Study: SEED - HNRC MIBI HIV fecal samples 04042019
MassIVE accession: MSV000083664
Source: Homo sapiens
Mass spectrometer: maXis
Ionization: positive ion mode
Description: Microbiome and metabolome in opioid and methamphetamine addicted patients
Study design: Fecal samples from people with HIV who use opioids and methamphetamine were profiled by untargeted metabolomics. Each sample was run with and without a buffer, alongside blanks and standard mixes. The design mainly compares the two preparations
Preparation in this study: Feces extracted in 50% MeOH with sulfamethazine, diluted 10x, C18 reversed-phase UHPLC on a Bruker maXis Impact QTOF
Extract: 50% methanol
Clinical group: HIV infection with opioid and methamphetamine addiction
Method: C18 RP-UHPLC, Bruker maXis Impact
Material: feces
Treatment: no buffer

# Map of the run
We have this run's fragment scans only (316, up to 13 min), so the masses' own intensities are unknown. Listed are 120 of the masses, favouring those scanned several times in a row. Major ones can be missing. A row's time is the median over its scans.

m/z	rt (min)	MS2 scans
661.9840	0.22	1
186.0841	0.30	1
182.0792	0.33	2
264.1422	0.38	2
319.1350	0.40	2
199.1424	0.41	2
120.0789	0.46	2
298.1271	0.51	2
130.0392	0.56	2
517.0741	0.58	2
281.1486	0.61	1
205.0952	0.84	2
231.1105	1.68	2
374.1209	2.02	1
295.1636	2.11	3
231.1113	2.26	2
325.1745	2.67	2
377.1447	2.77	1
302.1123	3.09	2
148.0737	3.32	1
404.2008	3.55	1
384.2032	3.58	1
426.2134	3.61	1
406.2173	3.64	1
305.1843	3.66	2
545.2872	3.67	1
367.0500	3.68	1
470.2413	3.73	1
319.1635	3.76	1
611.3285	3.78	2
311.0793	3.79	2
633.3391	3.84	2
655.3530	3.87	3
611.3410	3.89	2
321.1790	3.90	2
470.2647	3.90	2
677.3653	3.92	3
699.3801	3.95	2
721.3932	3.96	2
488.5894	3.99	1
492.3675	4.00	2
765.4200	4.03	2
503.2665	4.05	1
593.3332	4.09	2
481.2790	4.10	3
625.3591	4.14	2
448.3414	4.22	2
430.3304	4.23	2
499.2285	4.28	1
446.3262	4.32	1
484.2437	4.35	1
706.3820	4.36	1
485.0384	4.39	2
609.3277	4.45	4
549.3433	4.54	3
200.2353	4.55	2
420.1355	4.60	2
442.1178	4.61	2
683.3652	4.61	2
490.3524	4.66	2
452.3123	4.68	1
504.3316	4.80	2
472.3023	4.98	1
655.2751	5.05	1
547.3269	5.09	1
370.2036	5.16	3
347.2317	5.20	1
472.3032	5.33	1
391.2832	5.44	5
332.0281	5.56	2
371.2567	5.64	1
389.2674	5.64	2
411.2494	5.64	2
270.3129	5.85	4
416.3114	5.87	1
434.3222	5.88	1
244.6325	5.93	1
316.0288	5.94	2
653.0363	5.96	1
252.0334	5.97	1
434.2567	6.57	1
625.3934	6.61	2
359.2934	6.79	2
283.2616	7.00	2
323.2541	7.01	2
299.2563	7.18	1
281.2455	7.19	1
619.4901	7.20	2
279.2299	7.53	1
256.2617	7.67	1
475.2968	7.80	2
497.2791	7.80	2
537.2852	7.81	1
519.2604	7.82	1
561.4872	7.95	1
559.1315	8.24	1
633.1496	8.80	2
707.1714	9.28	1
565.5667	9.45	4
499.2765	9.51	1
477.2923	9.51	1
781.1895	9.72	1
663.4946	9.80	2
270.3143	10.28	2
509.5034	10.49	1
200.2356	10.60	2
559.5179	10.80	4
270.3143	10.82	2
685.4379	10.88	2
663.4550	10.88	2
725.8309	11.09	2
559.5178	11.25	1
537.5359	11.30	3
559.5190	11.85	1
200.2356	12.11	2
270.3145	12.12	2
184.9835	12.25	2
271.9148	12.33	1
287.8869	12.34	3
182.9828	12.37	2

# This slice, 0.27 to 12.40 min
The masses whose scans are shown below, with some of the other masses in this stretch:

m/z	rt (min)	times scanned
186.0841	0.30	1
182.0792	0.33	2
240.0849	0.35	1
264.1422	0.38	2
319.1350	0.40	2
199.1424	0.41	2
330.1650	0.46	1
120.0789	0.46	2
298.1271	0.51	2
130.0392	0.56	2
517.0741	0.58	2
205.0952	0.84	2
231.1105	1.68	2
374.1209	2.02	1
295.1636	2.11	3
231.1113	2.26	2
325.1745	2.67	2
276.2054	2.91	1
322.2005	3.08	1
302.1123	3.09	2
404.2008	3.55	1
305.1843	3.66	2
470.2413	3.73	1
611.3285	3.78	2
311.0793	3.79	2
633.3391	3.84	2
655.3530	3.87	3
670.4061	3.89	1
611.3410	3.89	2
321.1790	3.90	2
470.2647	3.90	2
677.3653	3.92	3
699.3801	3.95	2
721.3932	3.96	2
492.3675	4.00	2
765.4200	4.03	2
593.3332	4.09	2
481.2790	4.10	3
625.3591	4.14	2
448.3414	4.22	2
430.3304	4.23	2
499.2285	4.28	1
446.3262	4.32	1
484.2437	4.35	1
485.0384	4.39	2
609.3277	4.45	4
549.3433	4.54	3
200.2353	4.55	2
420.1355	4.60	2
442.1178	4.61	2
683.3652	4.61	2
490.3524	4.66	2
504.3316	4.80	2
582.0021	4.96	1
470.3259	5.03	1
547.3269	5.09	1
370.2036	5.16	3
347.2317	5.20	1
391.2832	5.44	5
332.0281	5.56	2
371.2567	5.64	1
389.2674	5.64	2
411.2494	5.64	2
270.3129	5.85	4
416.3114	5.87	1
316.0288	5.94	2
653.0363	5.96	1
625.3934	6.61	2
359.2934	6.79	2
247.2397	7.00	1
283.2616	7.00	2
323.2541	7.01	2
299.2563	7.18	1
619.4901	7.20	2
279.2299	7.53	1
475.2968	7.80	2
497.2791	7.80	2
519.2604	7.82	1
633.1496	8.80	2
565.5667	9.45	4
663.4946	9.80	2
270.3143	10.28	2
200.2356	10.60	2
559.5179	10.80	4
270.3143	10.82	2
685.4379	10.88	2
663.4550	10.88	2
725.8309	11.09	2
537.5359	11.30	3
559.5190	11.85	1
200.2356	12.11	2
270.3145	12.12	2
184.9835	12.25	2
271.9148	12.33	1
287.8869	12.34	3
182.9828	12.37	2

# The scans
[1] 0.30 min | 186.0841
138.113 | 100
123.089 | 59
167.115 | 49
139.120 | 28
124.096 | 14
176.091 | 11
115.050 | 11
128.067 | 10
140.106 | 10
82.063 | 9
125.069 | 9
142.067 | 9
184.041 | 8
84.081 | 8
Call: Unassigned.

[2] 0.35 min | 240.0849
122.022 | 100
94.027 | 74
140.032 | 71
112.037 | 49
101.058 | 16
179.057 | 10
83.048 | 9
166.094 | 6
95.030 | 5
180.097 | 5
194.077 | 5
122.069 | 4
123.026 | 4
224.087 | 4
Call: Likely formula C11H13NO5 ([M+H]+, ion C11H14NO5+). Likely class: Pyridines and derivatives.
Peaks: 194.077 = C10H12NO3+; 140.032 = C6H6NO3+; 122.022 = C6H4NO2+; 112.037 = C5H6NO2+; 101.058 = C5H9O2+; 94.027 = C5H4NO+; 83.048 = C5H7O+

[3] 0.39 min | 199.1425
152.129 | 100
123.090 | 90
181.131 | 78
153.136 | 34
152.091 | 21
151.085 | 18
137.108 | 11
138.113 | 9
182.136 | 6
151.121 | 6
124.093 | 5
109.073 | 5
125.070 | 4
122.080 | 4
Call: Composition C10H19N2O2+; not identified further. Likely class: Azoles.
Peaks: 181.131 = C10H17N2O+; 153.136 = C9H17N2+; 151.121 = C9H15N2+; 151.085 = C8H11N2O+; 125.070 = C6H9N2O+; 123.090 = C7H11N2+; 109.073 = C6H9N2+

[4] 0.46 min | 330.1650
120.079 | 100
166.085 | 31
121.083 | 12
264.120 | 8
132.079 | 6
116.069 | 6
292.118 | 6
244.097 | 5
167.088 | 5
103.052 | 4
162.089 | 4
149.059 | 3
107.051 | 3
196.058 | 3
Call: Tentative composition C14H24N3O6+.
Peaks: 166.085 = C9H12NO2+; 132.079 = C9H10N+; 120.079 = C8H10N+; 116.069 = C5H10NO2+; 103.052 = C8H7+

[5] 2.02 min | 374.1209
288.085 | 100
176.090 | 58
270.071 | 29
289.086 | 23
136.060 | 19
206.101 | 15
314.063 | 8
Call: Tentative formulas, best first: C19H20NO7+, score 0.64. If C19H20NO7+: assigned ions: 314.063 C16H12NO6+, 288.085 C15H14NO5+, 270.071 C15H12NO4+, 176.090 C7H14NO4+, 136.060 C4H10NO4+.

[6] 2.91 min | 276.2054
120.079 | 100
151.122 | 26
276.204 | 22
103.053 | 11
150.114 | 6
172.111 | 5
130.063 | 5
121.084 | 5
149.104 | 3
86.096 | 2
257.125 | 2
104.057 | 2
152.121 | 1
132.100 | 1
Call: Tentative formulas, best first: C16H26N3O+, score 0.78. The first would be C16H25N3O as [M+H]+. If C16H26N3O+: assigned product ions: 172.111 C12H14N+, 151.122 C9H15N2+, 130.063 C9H8N+, 120.079 C8H10N+, 103.053 C8H7+.

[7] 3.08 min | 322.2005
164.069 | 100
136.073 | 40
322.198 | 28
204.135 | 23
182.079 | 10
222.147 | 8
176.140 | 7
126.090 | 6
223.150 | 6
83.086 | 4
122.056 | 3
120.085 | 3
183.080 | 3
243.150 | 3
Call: Composition C18H28NO4+; not identified further.
Peaks: 322.198 = C18H28NO4+ precursor; 222.147 = C13H20NO2+; 204.135 = C13H18NO+; 182.079 = C9H12NO3+; 176.140 = C12H18N+; 164.069 = C9H10NO2+; 136.073 = C8H10NO+; 126.090 = C7H12NO+

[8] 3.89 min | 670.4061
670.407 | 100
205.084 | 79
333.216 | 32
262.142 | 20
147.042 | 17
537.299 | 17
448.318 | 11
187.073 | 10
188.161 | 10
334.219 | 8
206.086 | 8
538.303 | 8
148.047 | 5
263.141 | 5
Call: Tentative composition C37H56N3O8+.
Peaks: 263.141 = C19H19O+; 262.142 = C15H20NO3+; 205.084 = C12H13O3+; 188.161 = C10H22NO2+; 187.073 = C12H11O2+; 147.042 = C9H7O2+

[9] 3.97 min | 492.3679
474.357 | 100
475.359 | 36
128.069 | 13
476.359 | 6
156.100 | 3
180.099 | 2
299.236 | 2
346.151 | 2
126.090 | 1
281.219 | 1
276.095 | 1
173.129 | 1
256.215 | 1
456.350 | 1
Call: Likely formula C29H49NO5 ([M+H]+, ion C29H50NO5+). Likely class: Steroids and steroid derivatives.
Peaks: 474.357 = C29H48NO4+; 128.069 = C6H10NO2+

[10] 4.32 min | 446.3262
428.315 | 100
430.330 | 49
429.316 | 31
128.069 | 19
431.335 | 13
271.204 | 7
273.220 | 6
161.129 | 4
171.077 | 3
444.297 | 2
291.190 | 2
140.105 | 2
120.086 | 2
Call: Composition C27H44NO4+; not identified further. Likely class: Steroids and steroid derivatives.
Peaks: 428.315 = C27H42NO3+; 273.220 = C19H29O+; 271.204 = C19H27O+; 161.129 = C12H17+; 128.069 = C6H10NO2+

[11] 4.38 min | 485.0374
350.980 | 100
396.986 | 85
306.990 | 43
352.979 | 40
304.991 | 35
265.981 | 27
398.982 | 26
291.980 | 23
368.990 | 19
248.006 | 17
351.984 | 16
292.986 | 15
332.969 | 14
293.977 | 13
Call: Likely iron adduct ion: FeC18H21O12+.

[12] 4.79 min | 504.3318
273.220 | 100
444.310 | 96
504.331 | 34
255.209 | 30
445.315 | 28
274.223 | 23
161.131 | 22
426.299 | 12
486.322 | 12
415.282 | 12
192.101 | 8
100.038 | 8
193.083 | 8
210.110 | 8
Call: Likely formula C29H45NO6 ([M+H]+, ion C29H46NO6+). Likely class: Steroids and steroid derivatives.
Possible structures for C29H45NO6 [M+H]+ (probability): CC(=O)OC1CC(C(=O)O)CNC12OC1CC3C4CCC5CC(O)CCC5(C)C4CCC3(C)C1C2C (in silico), p=0.11; something else, p=0.89
Peaks: 504.331 = C29H46NO6+ precursor; 444.310 = C27H42NO4+; 426.299 = C27H40NO3+; 273.220 = C19H29O+; 255.209 = C19H27+; 210.110 = C11H16NO3+; 193.083 = C11H13O3+; 192.101 = C11H14NO2+; 161.131 = C12H17+; 100.038 = C4H6NO2+

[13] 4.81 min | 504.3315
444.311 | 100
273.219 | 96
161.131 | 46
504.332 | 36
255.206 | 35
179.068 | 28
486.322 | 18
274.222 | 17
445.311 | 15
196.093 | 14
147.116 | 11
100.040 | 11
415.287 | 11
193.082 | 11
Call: Likely formula C29H45NO6 ([M+H]+, ion C29H46NO6+). Likely class: Steroids and steroid derivatives.
Possible structures for C29H45NO6 [M+H]+ (probability): CC(=O)OC1CC(C(=O)O)CNC12OC1CC3C4CCC5CC(O)CCC5(C)C4CCC3(C)C1C2C (in silico), p=0.11; something else, p=0.89
Peaks: 273.219 = C19H29O+; 255.206 = C19H27+; 196.093 = C10H14NO3+; 193.082 = C11H13O3+; 179.068 = C10H11O3+; 161.131 = C12H17+; 147.116 = C11H15+; 100.040 = C4H6NO2+

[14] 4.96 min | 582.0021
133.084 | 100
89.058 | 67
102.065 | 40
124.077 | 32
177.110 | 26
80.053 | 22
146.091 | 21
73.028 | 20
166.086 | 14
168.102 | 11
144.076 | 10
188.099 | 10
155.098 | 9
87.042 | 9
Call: Small ions: 89.058 C4H9O2+, 87.042 C4H7O2+, 73.028 C3H5O2+. Possible markers: 89.058 (polyethylene glycol unit).

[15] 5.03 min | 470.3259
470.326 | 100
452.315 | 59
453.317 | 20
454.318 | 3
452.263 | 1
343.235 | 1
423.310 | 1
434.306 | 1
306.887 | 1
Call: Tentative composition C29H44NO4+. This scan alone may not settle the call.
Peaks: 470.326 = C29H44NO4+ precursor; 452.315 = C29H42NO3+

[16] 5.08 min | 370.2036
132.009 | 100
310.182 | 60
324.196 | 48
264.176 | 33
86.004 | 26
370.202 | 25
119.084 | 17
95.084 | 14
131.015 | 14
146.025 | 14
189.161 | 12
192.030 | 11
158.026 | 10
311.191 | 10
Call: Likely formula C19H31NO4S ([M+H]+, ion C19H32NO4S+). Likely class: Carboxylic acids and derivatives.
Peaks: 370.202 = C19H32NO4S+ precursor; 324.196 = C18H30NO2S+; 310.182 = C17H28NO2S+; 264.176 = C16H26NS+; 192.030 = C6H10NO4S+; 189.161 = C14H21+; 158.026 = C6H8NO2S+; 146.025 = C5H8NO2S+; 132.009 = C4H6NO2S+; 131.015 = C5H7O2S+; 119.084 = C9H11+; 95.084 = C7H11+; 86.004 = C3H4NS+

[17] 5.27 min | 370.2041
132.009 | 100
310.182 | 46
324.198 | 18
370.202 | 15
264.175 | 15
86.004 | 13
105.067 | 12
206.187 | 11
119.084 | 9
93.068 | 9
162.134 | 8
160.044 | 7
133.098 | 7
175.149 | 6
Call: Tentative composition C19H32NO4S+.
Peaks: 370.202 = C19H32NO4S+ precursor; 324.198 = C18H30NO2S+; 310.182 = C17H28NO2S+; 206.187 = C14H24N+; 175.149 = C10H23S+; 133.098 = C10H13+; 132.009 = C4H6NO2S+; 119.084 = C9H11+; 105.067 = C8H9+; 93.068 = C7H9+; 86.004 = C3H4NS+

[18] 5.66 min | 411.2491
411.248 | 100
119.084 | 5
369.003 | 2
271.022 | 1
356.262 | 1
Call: Tentative composition C24H36NaO4+. This scan alone may not settle the call.
Peaks: 411.248 = C24H36NaO4+ precursor; 119.084 = C9H11+

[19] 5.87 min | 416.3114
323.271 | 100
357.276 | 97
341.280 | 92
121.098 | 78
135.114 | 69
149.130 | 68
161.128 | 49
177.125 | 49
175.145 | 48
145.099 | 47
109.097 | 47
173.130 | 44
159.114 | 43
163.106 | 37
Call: Composition C26H42NO3+; not identified further.
Peaks: 357.276 = C24H37O2+; 341.280 = C24H37O+; 323.271 = C24H35+; 177.125 = C12H17O+; 175.145 = C13H19+; 173.130 = C13H17+; 159.114 = C12H15+; 149.130 = C11H17+; 145.099 = C11H13+; 135.114 = C10H15+

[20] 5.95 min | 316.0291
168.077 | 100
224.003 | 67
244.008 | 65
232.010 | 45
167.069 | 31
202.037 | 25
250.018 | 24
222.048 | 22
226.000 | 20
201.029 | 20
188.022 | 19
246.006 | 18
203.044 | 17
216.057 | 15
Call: [M+H]+ of C14H9ClF3NO2; best candidate, uncertain: Efavirenz, O=C1Nc2ccc(Cl)cc2C(C#CC2CC2)(C(F)(F)F)O1. Likely class: Benzoxazines.
Possible structures for C14H9ClF3NO2 [M+H]+ (probability): Efavirenz, O=C1Nc2ccc(Cl)cc2C(C#CC2CC2)(C(F)(F)F)O1, p=0.65; C#CC1(C2(C(F)(F)F)OC(=O)Nc3ccc(Cl)cc32)CC1, p=0.11; CC=CC#CC1(C(F)(F)F)OC(=O)Nc2ccc(Cl)cc21, p=0.04; C=C(C)C#CC1(C(F)(F)F)OC(=O)Nc2ccc(Cl)cc21, p=0.03; O=C1OC(C#CC2CC2)(C(F)(F)F)c2ccccc2N1Cl, p=0.03; something else, p=0.14
Peaks: 250.018 = C13H7ClF2N+; 244.008 = C11H6ClF3N+; 232.010 = C10H6ClF3N+; 224.003 = C11H5ClF2N+

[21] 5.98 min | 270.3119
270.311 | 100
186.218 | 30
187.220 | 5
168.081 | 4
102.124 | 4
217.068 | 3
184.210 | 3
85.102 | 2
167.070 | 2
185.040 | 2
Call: Composition C18H40N+; not identified further. Likely class: Organonitrogen compounds. This scan alone may not settle the call.
Peaks: 270.311 = C18H40N+ precursor; 186.218 = C12H28N+

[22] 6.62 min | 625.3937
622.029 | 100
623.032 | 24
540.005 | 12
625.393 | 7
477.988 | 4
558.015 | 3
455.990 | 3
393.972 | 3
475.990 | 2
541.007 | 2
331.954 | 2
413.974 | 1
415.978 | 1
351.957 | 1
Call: Tentative composition C34H57O10+. This spectrum alone may not be enough to confirm it. Some main peaks are unassigned, so the spectrum may be mixed.

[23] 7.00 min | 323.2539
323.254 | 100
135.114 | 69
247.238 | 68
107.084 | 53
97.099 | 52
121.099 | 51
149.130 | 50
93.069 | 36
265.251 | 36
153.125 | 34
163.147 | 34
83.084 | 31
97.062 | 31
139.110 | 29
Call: Tentative composition C18H36NaO3+.
Possible structures for C18H36O3 [M+Na]+ (probability): 18-hydroxyoctadecanoic acid, O=C(O)CCCCCCCCCCCCCCCCCO, p=0.24; 10(S)-Hydroxyoctadecanoic acid, CCCCCCCCC(O)CCCCCCCCC(=O)O, p=0.11; 9-hydroxy-octadecanoate, CCCCCCCCCC(O)CCCCCCCC(=O)O, p=0.04; 11-Hydroxystearic acid, CCCCCCCC(O)CCCCCCCCCC(=O)O, p=0.04; something else, p=0.57
Peaks: 323.254 = C18H36NaO3+ precursor; 265.251 = C18H33O+; 163.147 = C12H19+; 149.130 = C11H17+; 139.110 = C9H15O+; 121.099 = C9H13+; 97.099 = C7H13+; 93.069 = C7H9+; 83.084 = C6H11+

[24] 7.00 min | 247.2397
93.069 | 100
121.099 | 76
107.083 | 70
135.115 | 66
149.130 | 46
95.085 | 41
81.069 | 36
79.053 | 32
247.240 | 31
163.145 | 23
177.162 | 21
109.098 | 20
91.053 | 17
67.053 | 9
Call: Composition C18H31+; not identified further.
Peaks: 247.240 = C18H31+ precursor; 177.162 = C13H21+; 163.145 = C12H19+; 149.130 = C11H17+; 135.115 = C10H15+; 121.099 = C9H13+; 107.083 = C8H11+; 95.085 = C7H11+; 93.069 = C7H9+; 91.053 = C7H7+; 81.069 = C6H9+; 79.053 = C6H7+; 67.053 = C5H7+

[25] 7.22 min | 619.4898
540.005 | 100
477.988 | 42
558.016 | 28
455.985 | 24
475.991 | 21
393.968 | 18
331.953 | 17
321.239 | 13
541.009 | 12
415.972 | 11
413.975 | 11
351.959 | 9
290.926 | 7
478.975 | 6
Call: Tentative composition C36H68NaO6+. This scan alone may not settle the call. Some main peaks are unassigned, so the spectrum may be mixed.

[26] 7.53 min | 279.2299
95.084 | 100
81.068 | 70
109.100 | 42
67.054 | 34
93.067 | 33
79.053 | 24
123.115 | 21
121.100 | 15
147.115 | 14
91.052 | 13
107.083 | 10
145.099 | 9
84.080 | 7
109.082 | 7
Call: Composition C18H31O2+; not identified further. Likely class: Fatty Acyls.
Peaks: 147.115 = C11H15+; 145.099 = C11H13+; 123.115 = C9H15+; 121.100 = C9H13+; 109.100 = C8H13+; 107.083 = C8H11+; 95.084 = C7H11+; 93.067 = C7H9+; 91.052 = C7H7+; 81.068 = C6H9+; 79.053 = C6H7+; 67.054 = C5H7+

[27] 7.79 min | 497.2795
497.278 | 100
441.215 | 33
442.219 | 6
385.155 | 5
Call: [M+Na]+ of C28H43O4P; best candidate, uncertain: bis(2,4-ditert-butylphenyl) hydrogen phosphate, CC(C)(C)c1ccc(OP(=O)(O)Oc2ccc(C(C)(C)C)cc2C(C)(C)C)c(C(C)(C)C)c1. Likely class: Organic phosphoric acids and derivatives. This ion alone may not settle the call.
Peaks: 497.278 = C28H43NaO4P+ precursor; 441.215 = C24H35NaO4P+

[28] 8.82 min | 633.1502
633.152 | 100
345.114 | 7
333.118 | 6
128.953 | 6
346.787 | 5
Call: Likely siloxane background ion. This scan alone may not settle the call.

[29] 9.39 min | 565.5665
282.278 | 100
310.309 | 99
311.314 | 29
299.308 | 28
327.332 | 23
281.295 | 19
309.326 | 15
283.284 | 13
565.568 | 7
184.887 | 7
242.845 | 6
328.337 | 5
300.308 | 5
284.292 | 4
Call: Likely N-[2-(hexadecanoylamino)ethyl]octadecanamide, CCCCCCCCCCCCCCCCCC(=O)NCCNC(=O)CCCCCCCCCCCCCCC or a close isomer (C36H72N2O2, [M+H]+). Likely class: Fatty Acyls.
Peaks: 327.332 = C20H43N2O+; 310.309 = C20H40NO+; 309.326 = C20H41N2+; 284.292 = C18H38NO+; 282.278 = C18H36NO+; 281.295 = C18H37N2+

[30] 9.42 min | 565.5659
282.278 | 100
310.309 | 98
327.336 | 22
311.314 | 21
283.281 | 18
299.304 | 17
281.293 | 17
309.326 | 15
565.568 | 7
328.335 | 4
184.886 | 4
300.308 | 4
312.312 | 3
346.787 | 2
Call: Likely N-[2-(hexadecanoylamino)ethyl]octadecanamide, CCCCCCCCCCCCCCCCCC(=O)NCCNC(=O)CCCCCCCCCCCCCCC or a close isomer (C36H72N2O2, [M+H]+). Likely class: Fatty Acyls.
Peaks: 327.336 = C20H43N2O+; 310.309 = C20H40NO+; 309.326 = C20H41N2+; 299.304 = C18H39N2O+; 282.278 = C18H36NO+; 281.293 = C18H37N2+

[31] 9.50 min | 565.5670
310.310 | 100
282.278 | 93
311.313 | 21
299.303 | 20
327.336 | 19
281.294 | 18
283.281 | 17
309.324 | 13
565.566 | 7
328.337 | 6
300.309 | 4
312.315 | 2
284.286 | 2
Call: Likely N-[2-(hexadecanoylamino)ethyl]octadecanamide, CCCCCCCCCCCCCCCCCC(=O)NCCNC(=O)CCCCCCCCCCCCCCC or a close isomer (C36H72N2O2, [M+H]+). Likely class: Fatty Acyls.
Peaks: 565.566 = C36H73N2O2+ precursor; 327.336 = C20H43N2O+; 310.310 = C20H40NO+; 309.324 = C20H41N2+; 299.303 = C18H39N2O+; 282.278 = C18H36NO+; 281.294 = C18H37N2+

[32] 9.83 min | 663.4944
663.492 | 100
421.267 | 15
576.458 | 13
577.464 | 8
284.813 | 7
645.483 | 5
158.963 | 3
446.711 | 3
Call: Likely formula C36H68N2O7 ([M+Na]+, ion C36H68N2NaO7+). Likely class: Carboxylic acids and derivatives. This scan alone may not settle the call.
Possible structures for C36H68N2O7 [M+Na]+ (probability): CC(C)CCCCCCCCCCCC(=O)OC(CCCCCCCCCCC(C)C)CC(=O)NCC(=O)NC(CO)C(=O)O, p=0.25; NAGlySer 15:0/16:0, CCCCCCCCCCCCCCC(=O)OC(CCCCCCCC)CCCCCCC(=O)NCC(=O)NC(CO)C(=O)O, p=0.12; Topostin D (D640), CCCCCCCCCCCCCC(CC(=O)NCC(=O)NC(CO)C(=O)O)OC(=O)CCCCCCCCCCCC(C)C, p=0.09; something else, p=0.54
Peaks: 421.267 = C21H38N2NaO5+

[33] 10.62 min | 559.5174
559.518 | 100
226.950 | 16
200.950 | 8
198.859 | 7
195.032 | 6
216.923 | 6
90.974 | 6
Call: Likely inorganic or metal-containing ion.

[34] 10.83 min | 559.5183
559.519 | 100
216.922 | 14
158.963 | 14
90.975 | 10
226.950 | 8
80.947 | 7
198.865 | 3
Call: Likely inorganic or metal-containing ion.

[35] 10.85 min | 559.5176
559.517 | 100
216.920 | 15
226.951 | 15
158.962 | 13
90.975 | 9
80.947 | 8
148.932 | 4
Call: Likely inorganic or metal-containing ion.

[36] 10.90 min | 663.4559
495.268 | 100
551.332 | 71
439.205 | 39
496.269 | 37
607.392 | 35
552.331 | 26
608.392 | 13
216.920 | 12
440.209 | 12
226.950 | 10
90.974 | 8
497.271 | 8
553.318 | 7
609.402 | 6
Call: Composition C42H64O4P+; not identified further. This scan alone may not settle the call.

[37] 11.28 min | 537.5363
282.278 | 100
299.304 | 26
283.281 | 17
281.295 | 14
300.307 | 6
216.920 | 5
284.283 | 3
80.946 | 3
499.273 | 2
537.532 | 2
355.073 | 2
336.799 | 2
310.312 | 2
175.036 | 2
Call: Tentatively N-[2-(hexadecanoylamino)ethyl]hexadecanamide, CCCCCCCCCCCCCCCC(=O)NCCNC(=O)CCCCCCCCCCCCCCC or a related isomer (C34H68N2O2, [M+H]+). Likely class: Fatty Acyls.
Peaks: 537.532 = C34H69N2O2+ precursor; 299.304 = C18H39N2O+; 282.278 = C18H36NO+; 281.295 = C18H37N2+

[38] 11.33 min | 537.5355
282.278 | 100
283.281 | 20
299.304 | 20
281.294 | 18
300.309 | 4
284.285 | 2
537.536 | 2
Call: Tentatively N-[2-(hexadecanoylamino)ethyl]hexadecanamide, CCCCCCCCCCCCCCCC(=O)NCCNC(=O)CCCCCCCCCCCCCCC or a related isomer (C34H68N2O2, [M+H]+). Likely class: Fatty Acyls.
Peaks: 299.304 = C18H39N2O+; 282.278 = C18H36NO+; 281.294 = C18H37N2+

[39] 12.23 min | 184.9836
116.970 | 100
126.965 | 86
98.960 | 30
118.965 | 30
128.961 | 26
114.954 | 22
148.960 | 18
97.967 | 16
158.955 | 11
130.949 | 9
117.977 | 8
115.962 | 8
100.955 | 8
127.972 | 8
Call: Likely inorganic or metal-containing ion.

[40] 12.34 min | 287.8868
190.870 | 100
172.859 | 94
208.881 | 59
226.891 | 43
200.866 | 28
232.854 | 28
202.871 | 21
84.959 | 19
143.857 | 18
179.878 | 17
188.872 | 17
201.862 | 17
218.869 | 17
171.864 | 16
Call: Likely inorganic or metal-containing ion.

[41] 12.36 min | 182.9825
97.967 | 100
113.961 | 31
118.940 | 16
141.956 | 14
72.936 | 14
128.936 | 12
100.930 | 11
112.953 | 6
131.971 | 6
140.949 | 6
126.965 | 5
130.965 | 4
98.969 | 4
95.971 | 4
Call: Likely inorganic or metal-containing ion.

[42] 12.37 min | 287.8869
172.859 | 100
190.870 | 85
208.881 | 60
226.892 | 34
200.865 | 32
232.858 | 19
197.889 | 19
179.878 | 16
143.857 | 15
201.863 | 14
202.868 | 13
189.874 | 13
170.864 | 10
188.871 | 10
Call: Likely inorganic or metal-containing ion.

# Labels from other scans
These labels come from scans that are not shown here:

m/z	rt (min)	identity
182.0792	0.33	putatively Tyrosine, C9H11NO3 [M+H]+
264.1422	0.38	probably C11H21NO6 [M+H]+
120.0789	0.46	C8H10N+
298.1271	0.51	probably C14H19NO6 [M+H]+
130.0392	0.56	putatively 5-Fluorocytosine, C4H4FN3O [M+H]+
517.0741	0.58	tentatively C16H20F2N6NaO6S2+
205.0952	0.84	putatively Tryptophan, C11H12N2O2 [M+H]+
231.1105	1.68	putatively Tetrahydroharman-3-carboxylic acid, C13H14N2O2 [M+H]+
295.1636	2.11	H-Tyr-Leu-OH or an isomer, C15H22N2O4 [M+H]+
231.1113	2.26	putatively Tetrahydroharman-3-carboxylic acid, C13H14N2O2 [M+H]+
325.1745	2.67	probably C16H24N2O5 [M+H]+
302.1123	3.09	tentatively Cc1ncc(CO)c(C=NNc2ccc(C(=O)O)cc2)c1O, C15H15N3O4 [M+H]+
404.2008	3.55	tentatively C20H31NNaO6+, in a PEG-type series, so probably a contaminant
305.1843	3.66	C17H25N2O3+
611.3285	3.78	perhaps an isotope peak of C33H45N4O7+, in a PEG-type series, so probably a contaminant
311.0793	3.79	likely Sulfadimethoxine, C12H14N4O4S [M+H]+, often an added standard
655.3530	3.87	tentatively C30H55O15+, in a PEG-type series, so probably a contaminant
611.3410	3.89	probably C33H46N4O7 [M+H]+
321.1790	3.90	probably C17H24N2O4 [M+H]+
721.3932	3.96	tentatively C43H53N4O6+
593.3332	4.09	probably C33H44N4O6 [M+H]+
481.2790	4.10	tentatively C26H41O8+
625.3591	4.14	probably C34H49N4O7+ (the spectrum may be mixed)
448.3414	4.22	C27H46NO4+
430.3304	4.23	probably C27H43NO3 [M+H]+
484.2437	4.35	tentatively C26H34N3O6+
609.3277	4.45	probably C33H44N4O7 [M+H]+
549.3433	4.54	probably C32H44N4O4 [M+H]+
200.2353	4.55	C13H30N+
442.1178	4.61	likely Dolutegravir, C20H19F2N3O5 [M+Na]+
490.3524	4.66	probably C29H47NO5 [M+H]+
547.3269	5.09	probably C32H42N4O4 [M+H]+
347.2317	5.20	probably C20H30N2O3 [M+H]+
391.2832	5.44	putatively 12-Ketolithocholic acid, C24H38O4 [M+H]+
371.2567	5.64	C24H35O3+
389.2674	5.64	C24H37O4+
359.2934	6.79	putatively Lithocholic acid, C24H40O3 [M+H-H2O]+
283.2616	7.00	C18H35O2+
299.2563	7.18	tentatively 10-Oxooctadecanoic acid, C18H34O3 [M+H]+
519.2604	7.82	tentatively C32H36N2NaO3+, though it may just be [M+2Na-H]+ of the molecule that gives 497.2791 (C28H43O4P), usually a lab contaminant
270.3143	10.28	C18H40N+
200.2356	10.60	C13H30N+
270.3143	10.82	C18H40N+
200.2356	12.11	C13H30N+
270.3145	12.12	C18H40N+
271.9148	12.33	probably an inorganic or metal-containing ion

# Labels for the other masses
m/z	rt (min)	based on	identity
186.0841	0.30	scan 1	unknown
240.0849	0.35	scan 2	probably C11H13NO5 [M+H]+
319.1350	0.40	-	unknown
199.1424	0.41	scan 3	C10H19N2O2+
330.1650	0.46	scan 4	tentatively C14H24N3O6+
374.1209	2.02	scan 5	unknown
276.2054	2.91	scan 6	unknown
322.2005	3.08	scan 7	C18H28NO4+
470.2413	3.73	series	probably a PEG-type polymer or detergent, in a series with steps of C2H4O
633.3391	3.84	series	probably a PEG-type polymer or detergent, in a series with steps of C2H4O
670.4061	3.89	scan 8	tentatively C37H56N3O8+
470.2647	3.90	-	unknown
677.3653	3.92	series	probably a PEG-type polymer or detergent, in a series with steps of C2H4O
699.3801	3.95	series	probably a PEG-type polymer or detergent, in a series with steps of C2H4O
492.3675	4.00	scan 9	probably C29H49NO5 [M+H]+
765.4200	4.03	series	probably a PEG-type polymer or detergent, in a series with steps of C2H4O
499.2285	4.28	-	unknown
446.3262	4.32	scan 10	C27H44NO4+
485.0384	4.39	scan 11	probably an iron adduct ion
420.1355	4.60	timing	probably [M+H]+ of the molecule that gives 442.1178 (likely Dolutegravir)
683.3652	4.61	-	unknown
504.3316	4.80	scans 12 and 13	probably C29H45NO6 [M+H]+
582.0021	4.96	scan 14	unknown
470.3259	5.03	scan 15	tentatively C29H44NO4+
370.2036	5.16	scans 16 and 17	probably C19H31NO4S [M+H]+
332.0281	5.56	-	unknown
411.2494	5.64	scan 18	tentatively C24H36NaO4+
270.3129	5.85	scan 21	probably C18H40N+
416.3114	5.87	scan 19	C26H42NO3+
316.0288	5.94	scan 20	tentatively Efavirenz, C14H9ClF3NO2 [M+H]+
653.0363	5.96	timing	probably [2M+Na]+ of the molecule that gives 316.0288 (tentatively Efavirenz)
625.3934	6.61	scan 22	tentatively C34H57O10+ (the spectrum may be mixed)
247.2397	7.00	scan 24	C18H31+
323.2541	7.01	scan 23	tentatively C18H36NaO3+
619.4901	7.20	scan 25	tentatively C36H68NaO6+ (the spectrum may be mixed)
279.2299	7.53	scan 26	C18H31O2+
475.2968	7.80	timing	probably [M+H]+ of the molecule that gives 497.2791 (C28H43O4P), usually a lab contaminant
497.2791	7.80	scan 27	tentatively bis(2,4-ditert-butylphenyl) hydrogen phosphate, C28H43O4P [M+Na]+, usually a lab contaminant
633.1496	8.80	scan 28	probably a siloxane background ion
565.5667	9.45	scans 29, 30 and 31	likely N-[2-(hexadecanoylamino)ethyl]octadecanamide or an isomer, C36H72N2O2 [M+H]+, usually a lab contaminant
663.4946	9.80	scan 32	probably C36H68N2O7 [M+Na]+
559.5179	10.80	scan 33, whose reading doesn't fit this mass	unknown
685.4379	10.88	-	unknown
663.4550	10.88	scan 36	probably C42H64O4P+
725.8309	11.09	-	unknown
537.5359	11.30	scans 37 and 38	tentatively N-[2-(hexadecanoylamino)ethyl]hexadecanamide or an isomer, C34H68N2O2 [M+H]+, usually a lab contaminant
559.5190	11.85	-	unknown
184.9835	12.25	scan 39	probably an inorganic or metal-containing ion
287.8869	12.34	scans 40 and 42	probably an inorganic or metal-containing ion
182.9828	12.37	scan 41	probably an inorganic or metal-containing ion

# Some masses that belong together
- At 4.61 min, 2 masses probably come from one molecule, likely Dolutegravir (C20H19F2N3O5): 442.1178 [M+Na]+ and 420.1355 [M+H]+.
- At 5.94 min, 2 masses probably come from one molecule, tentatively Efavirenz (C14H9ClF3NO2): 316.0288 [M+H]+ and 653.0363 [2M+Na]+.
- At 7.80 min, 2 masses probably come from one molecule, tentatively bis(2,4-ditert-butylphenyl) hydrogen phosphate (C28H43O4P), usually a lab contaminant: 497.2791 [M+Na]+ and 475.2968 [M+H]+.